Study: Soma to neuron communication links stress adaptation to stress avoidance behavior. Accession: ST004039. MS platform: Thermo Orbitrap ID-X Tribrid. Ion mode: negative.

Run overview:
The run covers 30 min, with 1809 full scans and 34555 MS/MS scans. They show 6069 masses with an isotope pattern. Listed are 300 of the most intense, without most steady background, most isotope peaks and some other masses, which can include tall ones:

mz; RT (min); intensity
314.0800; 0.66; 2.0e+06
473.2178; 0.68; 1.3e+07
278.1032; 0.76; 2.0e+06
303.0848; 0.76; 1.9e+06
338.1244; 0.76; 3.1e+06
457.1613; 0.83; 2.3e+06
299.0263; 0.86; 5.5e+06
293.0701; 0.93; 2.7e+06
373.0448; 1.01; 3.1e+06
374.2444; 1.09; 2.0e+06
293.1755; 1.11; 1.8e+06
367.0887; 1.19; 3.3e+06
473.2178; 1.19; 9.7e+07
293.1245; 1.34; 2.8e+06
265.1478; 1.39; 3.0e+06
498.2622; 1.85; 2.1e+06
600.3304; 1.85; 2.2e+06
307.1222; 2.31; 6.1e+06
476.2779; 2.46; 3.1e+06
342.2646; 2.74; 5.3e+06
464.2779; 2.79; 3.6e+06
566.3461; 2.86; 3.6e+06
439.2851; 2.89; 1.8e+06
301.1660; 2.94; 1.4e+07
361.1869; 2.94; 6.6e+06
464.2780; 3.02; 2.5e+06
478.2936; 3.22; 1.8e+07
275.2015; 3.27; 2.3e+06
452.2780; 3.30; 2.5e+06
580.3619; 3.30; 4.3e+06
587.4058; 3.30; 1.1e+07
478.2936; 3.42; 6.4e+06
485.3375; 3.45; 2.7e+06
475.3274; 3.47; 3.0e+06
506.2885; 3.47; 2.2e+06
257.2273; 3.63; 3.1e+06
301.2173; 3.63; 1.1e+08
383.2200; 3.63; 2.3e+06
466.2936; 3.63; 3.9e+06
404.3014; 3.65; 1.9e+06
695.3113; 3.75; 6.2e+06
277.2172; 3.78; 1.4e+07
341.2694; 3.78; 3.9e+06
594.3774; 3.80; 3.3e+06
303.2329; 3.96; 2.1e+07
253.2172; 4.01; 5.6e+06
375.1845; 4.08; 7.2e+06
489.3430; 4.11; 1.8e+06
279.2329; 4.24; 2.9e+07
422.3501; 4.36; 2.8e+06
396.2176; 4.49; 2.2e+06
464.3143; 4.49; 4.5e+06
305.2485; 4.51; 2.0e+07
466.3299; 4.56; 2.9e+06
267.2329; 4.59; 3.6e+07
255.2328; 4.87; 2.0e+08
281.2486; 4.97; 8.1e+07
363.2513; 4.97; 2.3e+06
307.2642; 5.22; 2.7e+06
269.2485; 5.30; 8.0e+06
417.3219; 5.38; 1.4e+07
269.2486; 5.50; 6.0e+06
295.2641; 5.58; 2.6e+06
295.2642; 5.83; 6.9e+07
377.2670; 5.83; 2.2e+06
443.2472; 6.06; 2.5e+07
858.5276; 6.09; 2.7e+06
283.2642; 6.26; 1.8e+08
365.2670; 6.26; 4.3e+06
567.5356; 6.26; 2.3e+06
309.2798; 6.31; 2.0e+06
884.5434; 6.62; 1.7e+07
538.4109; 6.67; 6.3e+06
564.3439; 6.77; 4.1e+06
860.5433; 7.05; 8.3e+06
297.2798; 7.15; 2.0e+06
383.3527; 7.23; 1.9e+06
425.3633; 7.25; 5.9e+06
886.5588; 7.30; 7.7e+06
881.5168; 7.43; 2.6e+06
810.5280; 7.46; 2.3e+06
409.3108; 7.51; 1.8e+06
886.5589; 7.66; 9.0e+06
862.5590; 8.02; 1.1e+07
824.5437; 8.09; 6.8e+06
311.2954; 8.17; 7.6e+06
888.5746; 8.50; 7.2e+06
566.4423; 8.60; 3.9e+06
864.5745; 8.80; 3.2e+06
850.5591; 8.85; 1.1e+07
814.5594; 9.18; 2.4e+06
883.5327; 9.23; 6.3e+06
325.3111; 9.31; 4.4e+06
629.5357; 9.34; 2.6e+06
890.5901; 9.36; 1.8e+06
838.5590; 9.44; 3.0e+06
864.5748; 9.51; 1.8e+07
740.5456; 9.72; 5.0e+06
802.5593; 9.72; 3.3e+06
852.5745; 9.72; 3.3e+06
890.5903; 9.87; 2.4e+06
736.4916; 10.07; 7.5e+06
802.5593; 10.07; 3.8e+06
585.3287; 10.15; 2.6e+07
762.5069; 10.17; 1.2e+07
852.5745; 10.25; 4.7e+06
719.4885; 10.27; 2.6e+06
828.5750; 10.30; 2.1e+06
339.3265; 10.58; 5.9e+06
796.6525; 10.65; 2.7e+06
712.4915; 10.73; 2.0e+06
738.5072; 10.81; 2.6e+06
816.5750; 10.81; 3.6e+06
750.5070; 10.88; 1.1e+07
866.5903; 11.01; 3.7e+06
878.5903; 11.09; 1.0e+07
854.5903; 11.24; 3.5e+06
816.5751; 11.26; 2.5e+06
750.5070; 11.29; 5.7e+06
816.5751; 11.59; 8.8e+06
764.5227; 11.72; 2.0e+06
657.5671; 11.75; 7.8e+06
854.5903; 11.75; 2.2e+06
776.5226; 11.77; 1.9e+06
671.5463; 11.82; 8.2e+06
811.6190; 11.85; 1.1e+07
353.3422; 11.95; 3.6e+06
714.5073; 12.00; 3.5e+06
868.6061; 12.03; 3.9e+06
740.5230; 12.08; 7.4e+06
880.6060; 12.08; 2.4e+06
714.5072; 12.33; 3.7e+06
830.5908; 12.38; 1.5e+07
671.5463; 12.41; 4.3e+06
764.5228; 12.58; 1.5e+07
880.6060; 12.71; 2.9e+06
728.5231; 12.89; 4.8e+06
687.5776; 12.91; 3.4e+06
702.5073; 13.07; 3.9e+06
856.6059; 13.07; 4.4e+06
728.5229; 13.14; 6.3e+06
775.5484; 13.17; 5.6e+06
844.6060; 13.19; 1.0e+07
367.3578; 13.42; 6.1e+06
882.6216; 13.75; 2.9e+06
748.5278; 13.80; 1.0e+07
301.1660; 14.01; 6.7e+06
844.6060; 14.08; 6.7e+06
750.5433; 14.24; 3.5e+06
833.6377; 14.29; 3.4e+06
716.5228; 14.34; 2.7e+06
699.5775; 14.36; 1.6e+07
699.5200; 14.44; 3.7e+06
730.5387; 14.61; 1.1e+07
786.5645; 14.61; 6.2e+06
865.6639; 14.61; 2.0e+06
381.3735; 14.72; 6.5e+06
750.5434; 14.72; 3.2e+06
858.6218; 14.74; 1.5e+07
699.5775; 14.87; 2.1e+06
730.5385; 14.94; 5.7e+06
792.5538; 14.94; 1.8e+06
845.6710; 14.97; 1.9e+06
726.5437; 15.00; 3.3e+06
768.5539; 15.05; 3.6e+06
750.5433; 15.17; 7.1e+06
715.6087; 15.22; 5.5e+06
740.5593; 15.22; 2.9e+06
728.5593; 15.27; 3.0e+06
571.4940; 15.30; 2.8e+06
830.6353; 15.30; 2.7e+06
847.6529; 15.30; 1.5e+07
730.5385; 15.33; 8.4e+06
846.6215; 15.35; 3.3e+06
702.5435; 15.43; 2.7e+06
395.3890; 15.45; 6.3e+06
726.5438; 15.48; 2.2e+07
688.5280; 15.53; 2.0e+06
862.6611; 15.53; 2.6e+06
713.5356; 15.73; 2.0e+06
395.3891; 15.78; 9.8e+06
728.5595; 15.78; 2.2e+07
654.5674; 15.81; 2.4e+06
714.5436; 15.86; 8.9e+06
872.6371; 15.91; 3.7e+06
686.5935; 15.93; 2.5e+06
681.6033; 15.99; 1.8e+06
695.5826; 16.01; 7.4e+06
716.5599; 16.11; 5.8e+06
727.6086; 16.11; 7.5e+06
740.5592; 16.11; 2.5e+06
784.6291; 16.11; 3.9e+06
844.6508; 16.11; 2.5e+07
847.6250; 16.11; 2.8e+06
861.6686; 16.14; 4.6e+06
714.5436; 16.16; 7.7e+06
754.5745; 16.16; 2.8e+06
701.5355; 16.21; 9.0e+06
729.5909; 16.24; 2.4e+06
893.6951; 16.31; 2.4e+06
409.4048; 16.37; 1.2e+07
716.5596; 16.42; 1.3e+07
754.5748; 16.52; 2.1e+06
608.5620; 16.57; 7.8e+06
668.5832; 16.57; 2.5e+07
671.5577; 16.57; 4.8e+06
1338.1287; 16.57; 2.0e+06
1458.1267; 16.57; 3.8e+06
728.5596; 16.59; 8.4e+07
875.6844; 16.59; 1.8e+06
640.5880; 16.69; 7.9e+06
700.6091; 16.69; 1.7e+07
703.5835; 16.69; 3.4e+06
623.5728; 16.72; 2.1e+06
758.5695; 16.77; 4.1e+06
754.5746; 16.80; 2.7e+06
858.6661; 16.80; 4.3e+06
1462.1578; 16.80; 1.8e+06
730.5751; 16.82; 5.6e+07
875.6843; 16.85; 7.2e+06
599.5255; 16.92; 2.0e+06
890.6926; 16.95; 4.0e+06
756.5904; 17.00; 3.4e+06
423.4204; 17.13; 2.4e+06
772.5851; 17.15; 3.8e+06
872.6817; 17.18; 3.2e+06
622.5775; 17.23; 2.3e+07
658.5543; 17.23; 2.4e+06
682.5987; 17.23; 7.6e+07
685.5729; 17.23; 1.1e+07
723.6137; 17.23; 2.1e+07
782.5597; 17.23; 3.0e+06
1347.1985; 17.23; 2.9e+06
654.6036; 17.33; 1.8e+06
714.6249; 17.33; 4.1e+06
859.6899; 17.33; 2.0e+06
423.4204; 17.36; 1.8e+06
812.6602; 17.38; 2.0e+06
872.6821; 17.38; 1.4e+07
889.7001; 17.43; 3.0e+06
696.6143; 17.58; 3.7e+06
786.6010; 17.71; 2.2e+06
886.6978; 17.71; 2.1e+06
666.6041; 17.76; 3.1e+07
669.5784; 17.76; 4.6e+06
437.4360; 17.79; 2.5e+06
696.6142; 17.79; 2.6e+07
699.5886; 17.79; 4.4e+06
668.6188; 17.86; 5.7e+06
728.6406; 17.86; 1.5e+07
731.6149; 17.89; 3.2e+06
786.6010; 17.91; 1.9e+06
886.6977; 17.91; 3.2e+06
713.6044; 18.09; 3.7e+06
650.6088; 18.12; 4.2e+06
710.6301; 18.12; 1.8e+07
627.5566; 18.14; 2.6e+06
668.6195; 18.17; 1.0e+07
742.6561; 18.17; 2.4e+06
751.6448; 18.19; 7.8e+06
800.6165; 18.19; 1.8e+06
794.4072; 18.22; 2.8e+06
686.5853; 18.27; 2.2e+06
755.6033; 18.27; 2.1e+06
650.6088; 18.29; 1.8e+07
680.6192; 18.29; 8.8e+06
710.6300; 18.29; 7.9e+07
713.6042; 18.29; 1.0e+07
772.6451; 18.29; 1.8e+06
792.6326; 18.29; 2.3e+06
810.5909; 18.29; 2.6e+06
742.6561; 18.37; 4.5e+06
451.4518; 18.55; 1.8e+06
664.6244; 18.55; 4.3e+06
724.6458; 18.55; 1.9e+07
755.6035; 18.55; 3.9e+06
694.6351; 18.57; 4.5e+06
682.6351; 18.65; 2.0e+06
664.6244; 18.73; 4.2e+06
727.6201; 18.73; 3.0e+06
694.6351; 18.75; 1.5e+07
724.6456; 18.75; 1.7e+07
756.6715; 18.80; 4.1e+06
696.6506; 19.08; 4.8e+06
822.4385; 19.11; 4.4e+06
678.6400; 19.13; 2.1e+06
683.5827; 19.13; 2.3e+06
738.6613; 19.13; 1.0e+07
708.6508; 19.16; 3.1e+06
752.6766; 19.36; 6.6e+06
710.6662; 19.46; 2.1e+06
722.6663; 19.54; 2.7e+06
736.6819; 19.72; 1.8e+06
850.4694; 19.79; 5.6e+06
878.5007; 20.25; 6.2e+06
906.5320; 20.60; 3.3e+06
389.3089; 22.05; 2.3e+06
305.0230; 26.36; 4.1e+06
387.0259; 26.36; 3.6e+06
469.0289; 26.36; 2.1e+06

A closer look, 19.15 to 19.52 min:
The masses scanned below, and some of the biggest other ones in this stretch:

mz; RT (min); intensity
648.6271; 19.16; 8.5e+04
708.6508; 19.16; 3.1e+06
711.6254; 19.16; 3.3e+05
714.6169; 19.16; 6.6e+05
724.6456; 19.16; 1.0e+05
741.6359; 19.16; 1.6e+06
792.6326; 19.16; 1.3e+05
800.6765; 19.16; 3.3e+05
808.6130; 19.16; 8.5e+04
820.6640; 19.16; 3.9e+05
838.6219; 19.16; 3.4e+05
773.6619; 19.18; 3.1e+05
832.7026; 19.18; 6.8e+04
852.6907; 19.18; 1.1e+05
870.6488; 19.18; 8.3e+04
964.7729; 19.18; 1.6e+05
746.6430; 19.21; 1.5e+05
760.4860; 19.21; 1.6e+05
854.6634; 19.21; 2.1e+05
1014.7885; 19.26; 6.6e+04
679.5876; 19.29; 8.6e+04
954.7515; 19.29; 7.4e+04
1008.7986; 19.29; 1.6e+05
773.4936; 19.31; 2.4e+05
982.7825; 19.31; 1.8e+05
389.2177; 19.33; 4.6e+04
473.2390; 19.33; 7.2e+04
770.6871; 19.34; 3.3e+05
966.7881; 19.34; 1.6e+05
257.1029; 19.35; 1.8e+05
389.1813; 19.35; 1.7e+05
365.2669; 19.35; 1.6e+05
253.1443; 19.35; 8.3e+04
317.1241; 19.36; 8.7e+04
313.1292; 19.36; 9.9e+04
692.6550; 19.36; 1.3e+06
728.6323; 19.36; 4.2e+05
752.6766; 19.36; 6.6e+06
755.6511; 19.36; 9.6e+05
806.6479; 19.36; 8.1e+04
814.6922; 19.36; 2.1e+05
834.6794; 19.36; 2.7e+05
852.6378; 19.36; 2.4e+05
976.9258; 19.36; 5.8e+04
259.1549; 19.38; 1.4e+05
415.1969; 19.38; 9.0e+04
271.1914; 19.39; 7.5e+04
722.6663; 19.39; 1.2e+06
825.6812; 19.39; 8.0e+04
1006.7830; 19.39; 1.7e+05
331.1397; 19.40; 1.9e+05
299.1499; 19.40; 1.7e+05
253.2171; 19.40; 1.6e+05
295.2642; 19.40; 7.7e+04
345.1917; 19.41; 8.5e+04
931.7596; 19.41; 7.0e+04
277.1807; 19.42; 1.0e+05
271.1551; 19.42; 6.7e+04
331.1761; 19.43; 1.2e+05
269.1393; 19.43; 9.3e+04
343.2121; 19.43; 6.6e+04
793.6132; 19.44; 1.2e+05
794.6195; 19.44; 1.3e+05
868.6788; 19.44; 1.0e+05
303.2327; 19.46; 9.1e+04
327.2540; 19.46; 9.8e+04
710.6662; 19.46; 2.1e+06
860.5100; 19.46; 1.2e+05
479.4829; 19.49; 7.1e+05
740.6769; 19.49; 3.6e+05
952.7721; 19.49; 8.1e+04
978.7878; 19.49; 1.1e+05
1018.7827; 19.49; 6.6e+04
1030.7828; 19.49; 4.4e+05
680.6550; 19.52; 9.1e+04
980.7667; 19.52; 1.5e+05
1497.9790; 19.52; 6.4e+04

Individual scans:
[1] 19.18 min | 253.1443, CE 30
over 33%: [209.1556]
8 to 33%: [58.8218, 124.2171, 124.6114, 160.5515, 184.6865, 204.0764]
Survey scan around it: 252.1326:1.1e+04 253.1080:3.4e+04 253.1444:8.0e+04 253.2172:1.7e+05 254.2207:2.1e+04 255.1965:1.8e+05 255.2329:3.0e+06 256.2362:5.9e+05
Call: Ion formula C14H21O4-; adduct and structure open. This scan alone may not settle the call. The spectrum may be mixed.

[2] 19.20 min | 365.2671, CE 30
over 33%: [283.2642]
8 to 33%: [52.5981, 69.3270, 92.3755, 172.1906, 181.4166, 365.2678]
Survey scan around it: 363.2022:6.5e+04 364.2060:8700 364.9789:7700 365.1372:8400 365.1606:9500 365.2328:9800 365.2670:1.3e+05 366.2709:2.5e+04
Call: Best ion formula, uncertain: C20H38NaO4-. This ion alone may not settle the call. Estimated probability 0.69.
Peaks:
  365.2678 C20H38NaO4- precursor
  283.2642 C18H35O2-

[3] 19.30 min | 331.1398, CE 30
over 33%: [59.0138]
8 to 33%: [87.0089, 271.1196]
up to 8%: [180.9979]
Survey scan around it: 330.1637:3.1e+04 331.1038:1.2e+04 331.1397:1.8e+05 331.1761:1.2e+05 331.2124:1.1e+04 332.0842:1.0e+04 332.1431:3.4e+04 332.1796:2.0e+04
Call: Ion formula C15H23O8-; adduct and structure open. Estimated probability 0.99.
Peaks:
  271.1196 C13H19O6-
  87.0089 C3H3O3-
  59.0138 C2H3O2-

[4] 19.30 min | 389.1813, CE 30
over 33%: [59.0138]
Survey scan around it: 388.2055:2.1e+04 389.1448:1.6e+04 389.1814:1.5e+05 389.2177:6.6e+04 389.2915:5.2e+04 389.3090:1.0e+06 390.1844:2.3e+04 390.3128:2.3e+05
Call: Ion formula C18H29O9-; adduct and structure open. Estimated probability 0.97.
Peaks:
  59.0138 C2H3O2-

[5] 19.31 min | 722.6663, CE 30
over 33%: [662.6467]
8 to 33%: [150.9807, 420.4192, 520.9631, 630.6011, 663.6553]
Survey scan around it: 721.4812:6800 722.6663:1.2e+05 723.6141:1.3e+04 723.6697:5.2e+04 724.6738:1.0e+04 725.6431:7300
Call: Lipid Cer 43:1;O2 (C43H85NO3, [M+CH3COO]-); chains and positions are not fixed. Estimated probability 0.97.
Peaks:
  662.6467 C43H84NO3-

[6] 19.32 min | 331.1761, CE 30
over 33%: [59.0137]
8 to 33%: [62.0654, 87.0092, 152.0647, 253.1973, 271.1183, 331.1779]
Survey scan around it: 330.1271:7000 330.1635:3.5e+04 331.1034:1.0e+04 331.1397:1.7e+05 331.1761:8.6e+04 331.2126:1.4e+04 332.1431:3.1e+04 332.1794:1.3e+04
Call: Ion formula C16H27O7-; adduct and structure open. Estimated probability 0.98.
Peaks:
  331.1779 C16H27O7- precursor
  271.1183 C13H19O6-
  87.0092 C3H3O3-
  59.0137 C2H3O2-

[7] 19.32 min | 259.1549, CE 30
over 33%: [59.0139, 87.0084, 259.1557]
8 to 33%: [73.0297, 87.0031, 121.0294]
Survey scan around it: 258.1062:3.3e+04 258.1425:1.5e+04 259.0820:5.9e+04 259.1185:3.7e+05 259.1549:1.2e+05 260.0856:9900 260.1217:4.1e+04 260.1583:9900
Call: Ion formula C13H23O5-; adduct and structure open. Estimated probability 0.97.
Peaks:
  259.1557 C13H23O5- precursor
  121.0294 C7H5O2-
  87.0084 C3H3O3-
  73.0297 C3H5O2-
  59.0139 C2H3O2-

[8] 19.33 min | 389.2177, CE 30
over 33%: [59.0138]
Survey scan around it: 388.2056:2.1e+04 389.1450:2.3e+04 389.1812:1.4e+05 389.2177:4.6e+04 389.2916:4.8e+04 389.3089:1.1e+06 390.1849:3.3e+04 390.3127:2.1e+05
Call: Ion formula C19H33O8-; adduct and structure open. Estimated probability 0.95.
Peaks:
  59.0138 C2H3O2-

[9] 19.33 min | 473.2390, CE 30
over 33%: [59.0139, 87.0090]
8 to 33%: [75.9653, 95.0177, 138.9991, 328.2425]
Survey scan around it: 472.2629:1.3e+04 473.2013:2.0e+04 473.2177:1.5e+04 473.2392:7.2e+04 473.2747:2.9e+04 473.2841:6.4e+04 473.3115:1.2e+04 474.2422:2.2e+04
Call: No formula scored well. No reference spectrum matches. The spectrum may be mixed.

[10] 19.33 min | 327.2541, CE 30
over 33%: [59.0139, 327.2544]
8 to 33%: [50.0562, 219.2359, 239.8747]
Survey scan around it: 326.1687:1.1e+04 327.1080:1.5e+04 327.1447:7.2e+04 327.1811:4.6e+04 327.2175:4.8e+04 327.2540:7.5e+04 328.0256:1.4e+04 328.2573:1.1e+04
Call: Best ion formula, uncertain: C19H35O4-. The spectrum may be mixed.

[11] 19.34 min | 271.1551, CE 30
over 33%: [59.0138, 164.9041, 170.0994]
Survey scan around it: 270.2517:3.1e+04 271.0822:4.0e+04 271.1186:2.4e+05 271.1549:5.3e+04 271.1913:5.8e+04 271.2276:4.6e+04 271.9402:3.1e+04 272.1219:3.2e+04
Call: Best ion formula, uncertain: C14H23O5-. This ion alone may not settle the call. The spectrum may be mixed.

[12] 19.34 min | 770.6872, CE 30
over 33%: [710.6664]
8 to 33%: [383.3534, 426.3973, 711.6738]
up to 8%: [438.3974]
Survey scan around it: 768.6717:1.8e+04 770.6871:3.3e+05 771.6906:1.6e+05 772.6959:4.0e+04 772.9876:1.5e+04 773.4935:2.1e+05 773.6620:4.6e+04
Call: Lipid Cer 44:0;O4 (C44H89NO5, [M+CH3COO]-); chains and positions are not fixed. Estimated probability 1.00.
Peaks:
  710.6664 C44H88NO5-
  383.3534 C24H47O3-

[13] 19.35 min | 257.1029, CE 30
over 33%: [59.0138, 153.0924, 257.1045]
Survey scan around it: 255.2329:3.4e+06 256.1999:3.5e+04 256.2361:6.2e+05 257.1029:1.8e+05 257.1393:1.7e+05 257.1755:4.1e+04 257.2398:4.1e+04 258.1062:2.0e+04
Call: Ion formula C12H17O6-; adduct and structure open. Estimated probability 0.98.
Peaks:
  257.1045 C12H17O6- precursor
  153.0924 C9H13O2-
  59.0138 C2H3O2-

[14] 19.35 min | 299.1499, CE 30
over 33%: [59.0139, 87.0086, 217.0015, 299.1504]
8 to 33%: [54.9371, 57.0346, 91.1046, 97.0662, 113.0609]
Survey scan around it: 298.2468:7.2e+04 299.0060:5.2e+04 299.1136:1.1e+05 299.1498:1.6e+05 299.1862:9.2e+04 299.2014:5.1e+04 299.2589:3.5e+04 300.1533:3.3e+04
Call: Ion formula C15H23O6-; adduct and structure open. This ion alone may not settle the call. Estimated probability 0.93. The spectrum may be mixed.
Peaks:
  299.1504 C15H23O6- precursor
  113.0609 C6H9O2-
  97.0662 C6H9O-
  87.0086 C3H3O3-
  59.0139 C2H3O2-
  57.0346 C3H5O-

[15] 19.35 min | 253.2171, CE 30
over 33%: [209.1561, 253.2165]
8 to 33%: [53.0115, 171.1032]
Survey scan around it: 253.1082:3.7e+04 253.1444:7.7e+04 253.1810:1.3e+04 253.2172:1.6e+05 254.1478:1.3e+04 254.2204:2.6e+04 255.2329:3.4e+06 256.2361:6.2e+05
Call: Ion formula C16H29O2-; adduct and structure open. This scan alone may not settle the call.

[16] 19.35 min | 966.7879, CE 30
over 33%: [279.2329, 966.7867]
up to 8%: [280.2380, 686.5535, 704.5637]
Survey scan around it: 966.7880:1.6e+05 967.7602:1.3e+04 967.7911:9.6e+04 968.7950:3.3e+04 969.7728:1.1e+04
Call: Tentatively CCCCCC=CCC=CCCCCCCCC(=O)OC(COCCCCCCCCCCCCCCCCCC)COP(=O)(O)OCCNC(=O)CCCCCCCCCCCCCCC or a related isomer (C57H110NO8P, [M-H]-). Estimated probability 0.53. Likely class: Glycerophospholipids.
Candidates for C57H110NO8P [M-H]-, with the chance of each:
  CCCCCC=CCC=CCCCCCCCC(=O)OC(COCCCCCCCCCCCCCCCCCC)COP(=O)(O)OCCNC(=O)CCCCCCCCCCCCCCC (0.28)
  CCCCCCC=CC=CCCCCCCCC(=O)OC(COCCCCCCCCCCCCCCCC)COP(=O)(O)OCCNC(=O)CCCCCCCCCCCCCCCCC (0.04)
  CCCCCC=CCC=CCCCCCCCC(=O)OC(COCCCCCCCCCCCCCCCCCCCC)COP(=O)(O)OCCNC(=O)CCCCCCCCCCCCC (0.03)
  other (0.65)
Peaks:
  966.7867 C57H109NO8P- precursor
  279.2329 C18H31O2-

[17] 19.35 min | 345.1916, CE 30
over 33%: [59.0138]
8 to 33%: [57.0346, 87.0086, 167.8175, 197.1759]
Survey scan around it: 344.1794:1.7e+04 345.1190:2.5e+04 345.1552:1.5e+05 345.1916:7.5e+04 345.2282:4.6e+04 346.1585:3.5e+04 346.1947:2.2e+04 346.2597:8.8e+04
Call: Best ion formula, uncertain: C17H29O7-. Estimated probability 0.73. The spectrum may be mixed.
Peaks:
  87.0086 C3H3O3-
  59.0138 C2H3O2-
  57.0346 C3H5O-

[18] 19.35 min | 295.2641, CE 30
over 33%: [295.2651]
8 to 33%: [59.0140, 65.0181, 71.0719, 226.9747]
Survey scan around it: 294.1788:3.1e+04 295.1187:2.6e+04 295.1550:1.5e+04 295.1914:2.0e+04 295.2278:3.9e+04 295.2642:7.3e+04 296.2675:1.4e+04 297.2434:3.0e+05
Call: Ion formula C19H35O2-; adduct and structure open. Possibly formed in the source. The spectrum may be mixed.

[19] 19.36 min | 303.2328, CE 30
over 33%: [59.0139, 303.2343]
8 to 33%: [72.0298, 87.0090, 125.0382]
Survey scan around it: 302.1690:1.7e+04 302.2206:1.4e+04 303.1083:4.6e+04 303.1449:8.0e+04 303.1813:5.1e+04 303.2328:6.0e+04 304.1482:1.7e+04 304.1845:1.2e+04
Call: Ion formula C20H31O2-; adduct and structure open. This scan alone may not settle the call. Estimated probability 0.94. The spectrum may be mixed.
Peaks:
  303.2343 C20H31O2- precursor
  59.0139 C2H3O2-

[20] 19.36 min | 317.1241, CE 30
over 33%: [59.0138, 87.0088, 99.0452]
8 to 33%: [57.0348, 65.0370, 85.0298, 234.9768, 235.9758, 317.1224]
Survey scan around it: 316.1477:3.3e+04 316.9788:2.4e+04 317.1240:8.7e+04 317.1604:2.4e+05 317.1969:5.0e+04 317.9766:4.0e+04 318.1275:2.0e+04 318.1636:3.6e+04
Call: Ion formula C14H21O8-; adduct and structure open. This scan alone may not settle the call. Estimated probability 0.90. The spectrum may be mixed.
Peaks:
  317.1224 C14H21O8- precursor
  99.0452 C5H7O2-
  87.0088 C3H3O3-
  85.0298 C4H5O2-
  59.0138 C2H3O2-
  57.0348 C3H5O-

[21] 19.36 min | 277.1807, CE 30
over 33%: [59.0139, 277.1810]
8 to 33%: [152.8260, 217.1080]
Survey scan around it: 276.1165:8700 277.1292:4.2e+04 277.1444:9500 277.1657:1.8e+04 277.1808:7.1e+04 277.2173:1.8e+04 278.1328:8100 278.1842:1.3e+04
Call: Ion formula C17H25O3-; adduct and structure open. Estimated probability 0.94.
Peaks:
  277.1810 C17H25O3- precursor
  59.0139 C2H3O2-

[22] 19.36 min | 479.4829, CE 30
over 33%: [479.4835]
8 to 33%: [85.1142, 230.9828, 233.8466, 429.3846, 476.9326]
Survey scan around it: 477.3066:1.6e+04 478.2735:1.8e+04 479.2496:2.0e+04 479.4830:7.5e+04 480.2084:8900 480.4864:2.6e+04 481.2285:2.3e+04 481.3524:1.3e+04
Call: Best ion formula, uncertain: C32H63O2-. This scan alone may not settle the call.

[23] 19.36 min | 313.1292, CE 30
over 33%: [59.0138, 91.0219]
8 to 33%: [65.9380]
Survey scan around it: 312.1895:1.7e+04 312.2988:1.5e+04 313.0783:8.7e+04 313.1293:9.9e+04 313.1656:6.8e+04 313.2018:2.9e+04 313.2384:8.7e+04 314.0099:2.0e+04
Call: Best ion formula, uncertain: C15H21O7-. This ion alone may not settle the call. The spectrum may be mixed.

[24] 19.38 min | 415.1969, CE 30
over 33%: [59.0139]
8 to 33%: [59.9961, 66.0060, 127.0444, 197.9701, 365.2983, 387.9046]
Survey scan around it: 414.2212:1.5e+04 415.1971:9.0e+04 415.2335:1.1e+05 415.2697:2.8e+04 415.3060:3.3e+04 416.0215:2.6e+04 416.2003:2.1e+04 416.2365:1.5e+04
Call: Best ion formula, uncertain: C20H31O9-. This scan alone may not settle the call. Some main peaks are unassigned, so the spectrum may be mixed. The spectrum may be mixed.

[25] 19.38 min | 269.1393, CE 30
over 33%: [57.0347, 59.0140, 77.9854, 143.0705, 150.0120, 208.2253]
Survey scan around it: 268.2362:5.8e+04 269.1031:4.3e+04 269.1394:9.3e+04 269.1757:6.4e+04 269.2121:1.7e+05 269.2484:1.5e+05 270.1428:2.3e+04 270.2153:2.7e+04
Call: Best ion formula, uncertain: C14H21O5-. Estimated probability 0.65. The spectrum may be mixed.
Peaks:
  143.0705 C7H11O3-
  59.0140 C2H3O2-
  57.0347 C3H5O-

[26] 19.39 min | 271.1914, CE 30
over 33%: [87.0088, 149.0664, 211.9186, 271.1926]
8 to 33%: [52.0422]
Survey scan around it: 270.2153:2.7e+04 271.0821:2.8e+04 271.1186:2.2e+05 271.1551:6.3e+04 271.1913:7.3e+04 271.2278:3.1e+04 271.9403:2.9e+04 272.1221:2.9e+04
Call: Best ion formula, uncertain: C15H27O4-. The spectrum may be mixed.

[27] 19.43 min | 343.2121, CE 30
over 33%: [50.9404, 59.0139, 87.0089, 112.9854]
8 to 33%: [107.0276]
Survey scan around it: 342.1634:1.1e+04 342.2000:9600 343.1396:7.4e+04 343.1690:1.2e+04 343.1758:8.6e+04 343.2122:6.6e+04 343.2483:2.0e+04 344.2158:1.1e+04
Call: Ion formula C18H31O6-; adduct and structure open. The spectrum may be mixed.

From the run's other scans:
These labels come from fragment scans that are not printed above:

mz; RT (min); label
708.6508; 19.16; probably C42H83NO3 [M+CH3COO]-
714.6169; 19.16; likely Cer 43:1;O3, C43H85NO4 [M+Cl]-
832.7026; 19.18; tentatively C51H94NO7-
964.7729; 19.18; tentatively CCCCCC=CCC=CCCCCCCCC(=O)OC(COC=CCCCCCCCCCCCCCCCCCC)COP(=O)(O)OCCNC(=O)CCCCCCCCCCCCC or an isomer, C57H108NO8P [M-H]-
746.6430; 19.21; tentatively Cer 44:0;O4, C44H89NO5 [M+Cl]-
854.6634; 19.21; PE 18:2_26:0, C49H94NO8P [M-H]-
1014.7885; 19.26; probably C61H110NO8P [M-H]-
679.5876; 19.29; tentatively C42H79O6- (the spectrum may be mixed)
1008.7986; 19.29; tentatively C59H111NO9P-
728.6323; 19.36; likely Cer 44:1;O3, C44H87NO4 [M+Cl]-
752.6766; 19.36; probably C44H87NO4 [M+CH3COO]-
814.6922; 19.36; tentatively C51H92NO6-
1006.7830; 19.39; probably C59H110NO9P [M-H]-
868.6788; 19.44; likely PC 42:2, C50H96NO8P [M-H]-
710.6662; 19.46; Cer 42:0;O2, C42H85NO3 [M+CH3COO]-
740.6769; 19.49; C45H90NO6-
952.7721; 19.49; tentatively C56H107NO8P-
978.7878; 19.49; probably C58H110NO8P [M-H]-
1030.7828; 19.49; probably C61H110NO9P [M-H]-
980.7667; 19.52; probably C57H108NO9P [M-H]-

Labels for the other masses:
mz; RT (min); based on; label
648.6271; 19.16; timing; probably [M-H]- of the molecule that gives 708.6508 (C42H83NO3)
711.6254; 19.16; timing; probably [M+NO3]- of the molecule that gives 708.6508 (C42H83NO3)
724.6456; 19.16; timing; probably [M+HCOO]- of the molecule that gives 714.6169 (likely Cer 43:1;O3)
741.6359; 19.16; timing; probably [M+NO3]- of the molecule that gives 714.6169 (likely Cer 43:1;O3)
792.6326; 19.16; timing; probably [M+CF3COO]- of the molecule that gives 714.6169 (likely Cer 43:1;O3)
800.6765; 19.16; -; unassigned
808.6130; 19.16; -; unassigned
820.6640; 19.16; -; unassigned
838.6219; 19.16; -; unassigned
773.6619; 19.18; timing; probably [M+NO3]- of the molecule that gives 746.6430 (tentatively Cer 44:0;O4)
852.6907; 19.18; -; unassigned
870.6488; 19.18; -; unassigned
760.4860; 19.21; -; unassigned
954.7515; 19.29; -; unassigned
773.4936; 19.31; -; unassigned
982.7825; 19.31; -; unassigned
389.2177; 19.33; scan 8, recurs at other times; C19H33O8- (perhaps background, or a peak's tail)
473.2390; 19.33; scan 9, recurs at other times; unassigned (perhaps background, or a peak's tail)
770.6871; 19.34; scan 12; Cer 44:0;O4, C44H89NO5 [M+CH3COO]-
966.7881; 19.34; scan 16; tentatively CCCCCC=CCC=CCCCCCCCC(=O)OC(COCCCCCCCCCCCCCCCCCC)COP(=O)(O)OCCNC(=O)CCCCCCCCCCCCCCC or an isomer, C57H110NO8P [M-H]-
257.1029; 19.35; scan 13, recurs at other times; C12H17O6- (perhaps background, or a peak's tail)
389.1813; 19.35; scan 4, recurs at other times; C18H29O9- (perhaps background, or a peak's tail)
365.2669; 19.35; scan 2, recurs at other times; tentatively C20H38NaO4- (perhaps background, or a peak's tail)
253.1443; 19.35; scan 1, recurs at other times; probably C14H21O4- (the spectrum may be mixed) (perhaps background, or a peak's tail)
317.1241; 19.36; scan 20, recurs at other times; probably C14H21O8- (the spectrum may be mixed) (perhaps background, or a peak's tail)
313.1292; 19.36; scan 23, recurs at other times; tentatively C15H21O7- (the spectrum may be mixed) (perhaps background, or a peak's tail)
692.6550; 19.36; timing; probably [M-H]- of the molecule that gives 728.6323 (likely Cer 44:1;O3)
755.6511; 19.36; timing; probably [M+NO3]- of the molecule that gives 728.6323 (likely Cer 44:1;O3)
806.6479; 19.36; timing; probably [M+CF3COO]- of the molecule that gives 728.6323 (likely Cer 44:1;O3)
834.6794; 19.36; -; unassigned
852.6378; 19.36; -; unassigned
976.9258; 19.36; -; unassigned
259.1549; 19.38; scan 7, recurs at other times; C13H23O5- (perhaps background, or a peak's tail)
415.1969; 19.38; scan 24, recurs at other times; tentatively C20H31O9- (the spectrum may be mixed) (perhaps background, or a peak's tail)
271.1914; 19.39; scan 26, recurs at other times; tentatively C15H27O4- (the spectrum may be mixed) (perhaps background, or a peak's tail)
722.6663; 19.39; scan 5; Cer 43:1;O2, C43H85NO3 [M+CH3COO]-
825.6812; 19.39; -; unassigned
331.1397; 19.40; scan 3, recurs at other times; C15H23O8- (perhaps background, or a peak's tail)
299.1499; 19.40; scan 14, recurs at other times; probably C15H23O6- (the spectrum may be mixed) (perhaps background, or a peak's tail)
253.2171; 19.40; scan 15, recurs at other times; probably C16H29O2- (perhaps background, or a peak's tail)
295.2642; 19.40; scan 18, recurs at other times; probably C19H35O2- (the spectrum may be mixed) (perhaps background, or a peak's tail)
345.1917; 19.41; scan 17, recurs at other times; tentatively C17H29O7- (the spectrum may be mixed) (perhaps background, or a peak's tail)
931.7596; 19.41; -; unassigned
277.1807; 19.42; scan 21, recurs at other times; C17H25O3- (perhaps background, or a peak's tail)
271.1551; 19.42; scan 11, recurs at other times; tentatively C14H23O5- (the spectrum may be mixed) (perhaps background, or a peak's tail)
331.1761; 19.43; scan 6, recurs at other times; C16H27O7- (perhaps background, or a peak's tail)
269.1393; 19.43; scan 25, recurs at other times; tentatively C14H21O5- (the spectrum may be mixed) (perhaps background, or a peak's tail)
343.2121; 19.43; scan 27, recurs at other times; probably C18H31O6- (the spectrum may be mixed) (perhaps background, or a peak's tail)
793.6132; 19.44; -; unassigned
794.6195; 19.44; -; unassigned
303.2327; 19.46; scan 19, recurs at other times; probably C20H31O2- (the spectrum may be mixed) (perhaps background, or a peak's tail)
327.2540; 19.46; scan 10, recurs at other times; tentatively C19H35O4- (the spectrum may be mixed) (perhaps background, or a peak's tail)
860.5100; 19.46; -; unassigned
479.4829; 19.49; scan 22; tentatively C32H63O2-
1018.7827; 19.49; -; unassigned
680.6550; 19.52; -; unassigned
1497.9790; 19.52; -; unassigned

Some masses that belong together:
- At 19.16 min, 4 masses probably come from one molecule, likely Cer 43:1;O3 (C43H85NO4): 714.6169 [M+Cl]-, 724.6456 [M+HCOO]-, 741.6359 [M+NO3]- and 792.6326 [M+CF3COO]-.
- At 19.16 min, 3 masses probably come from one molecule, C42H83NO3: 708.6508 [M+CH3COO]-, 648.6271 [M-H]- and 711.6254 [M+NO3]-.
- At 19.21 min, 2 masses probably come from one molecule, tentatively Cer 44:0;O4 (C44H89NO5): 746.6430 [M+Cl]- and 773.6619 [M+NO3]-.
- At 19.36 min, 4 masses probably come from one molecule, likely Cer 44:1;O3 (C44H87NO4): 728.6323 [M+Cl]-, 692.6550 [M-H]-, 755.6511 [M+NO3]- and 806.6479 [M+CF3COO]-.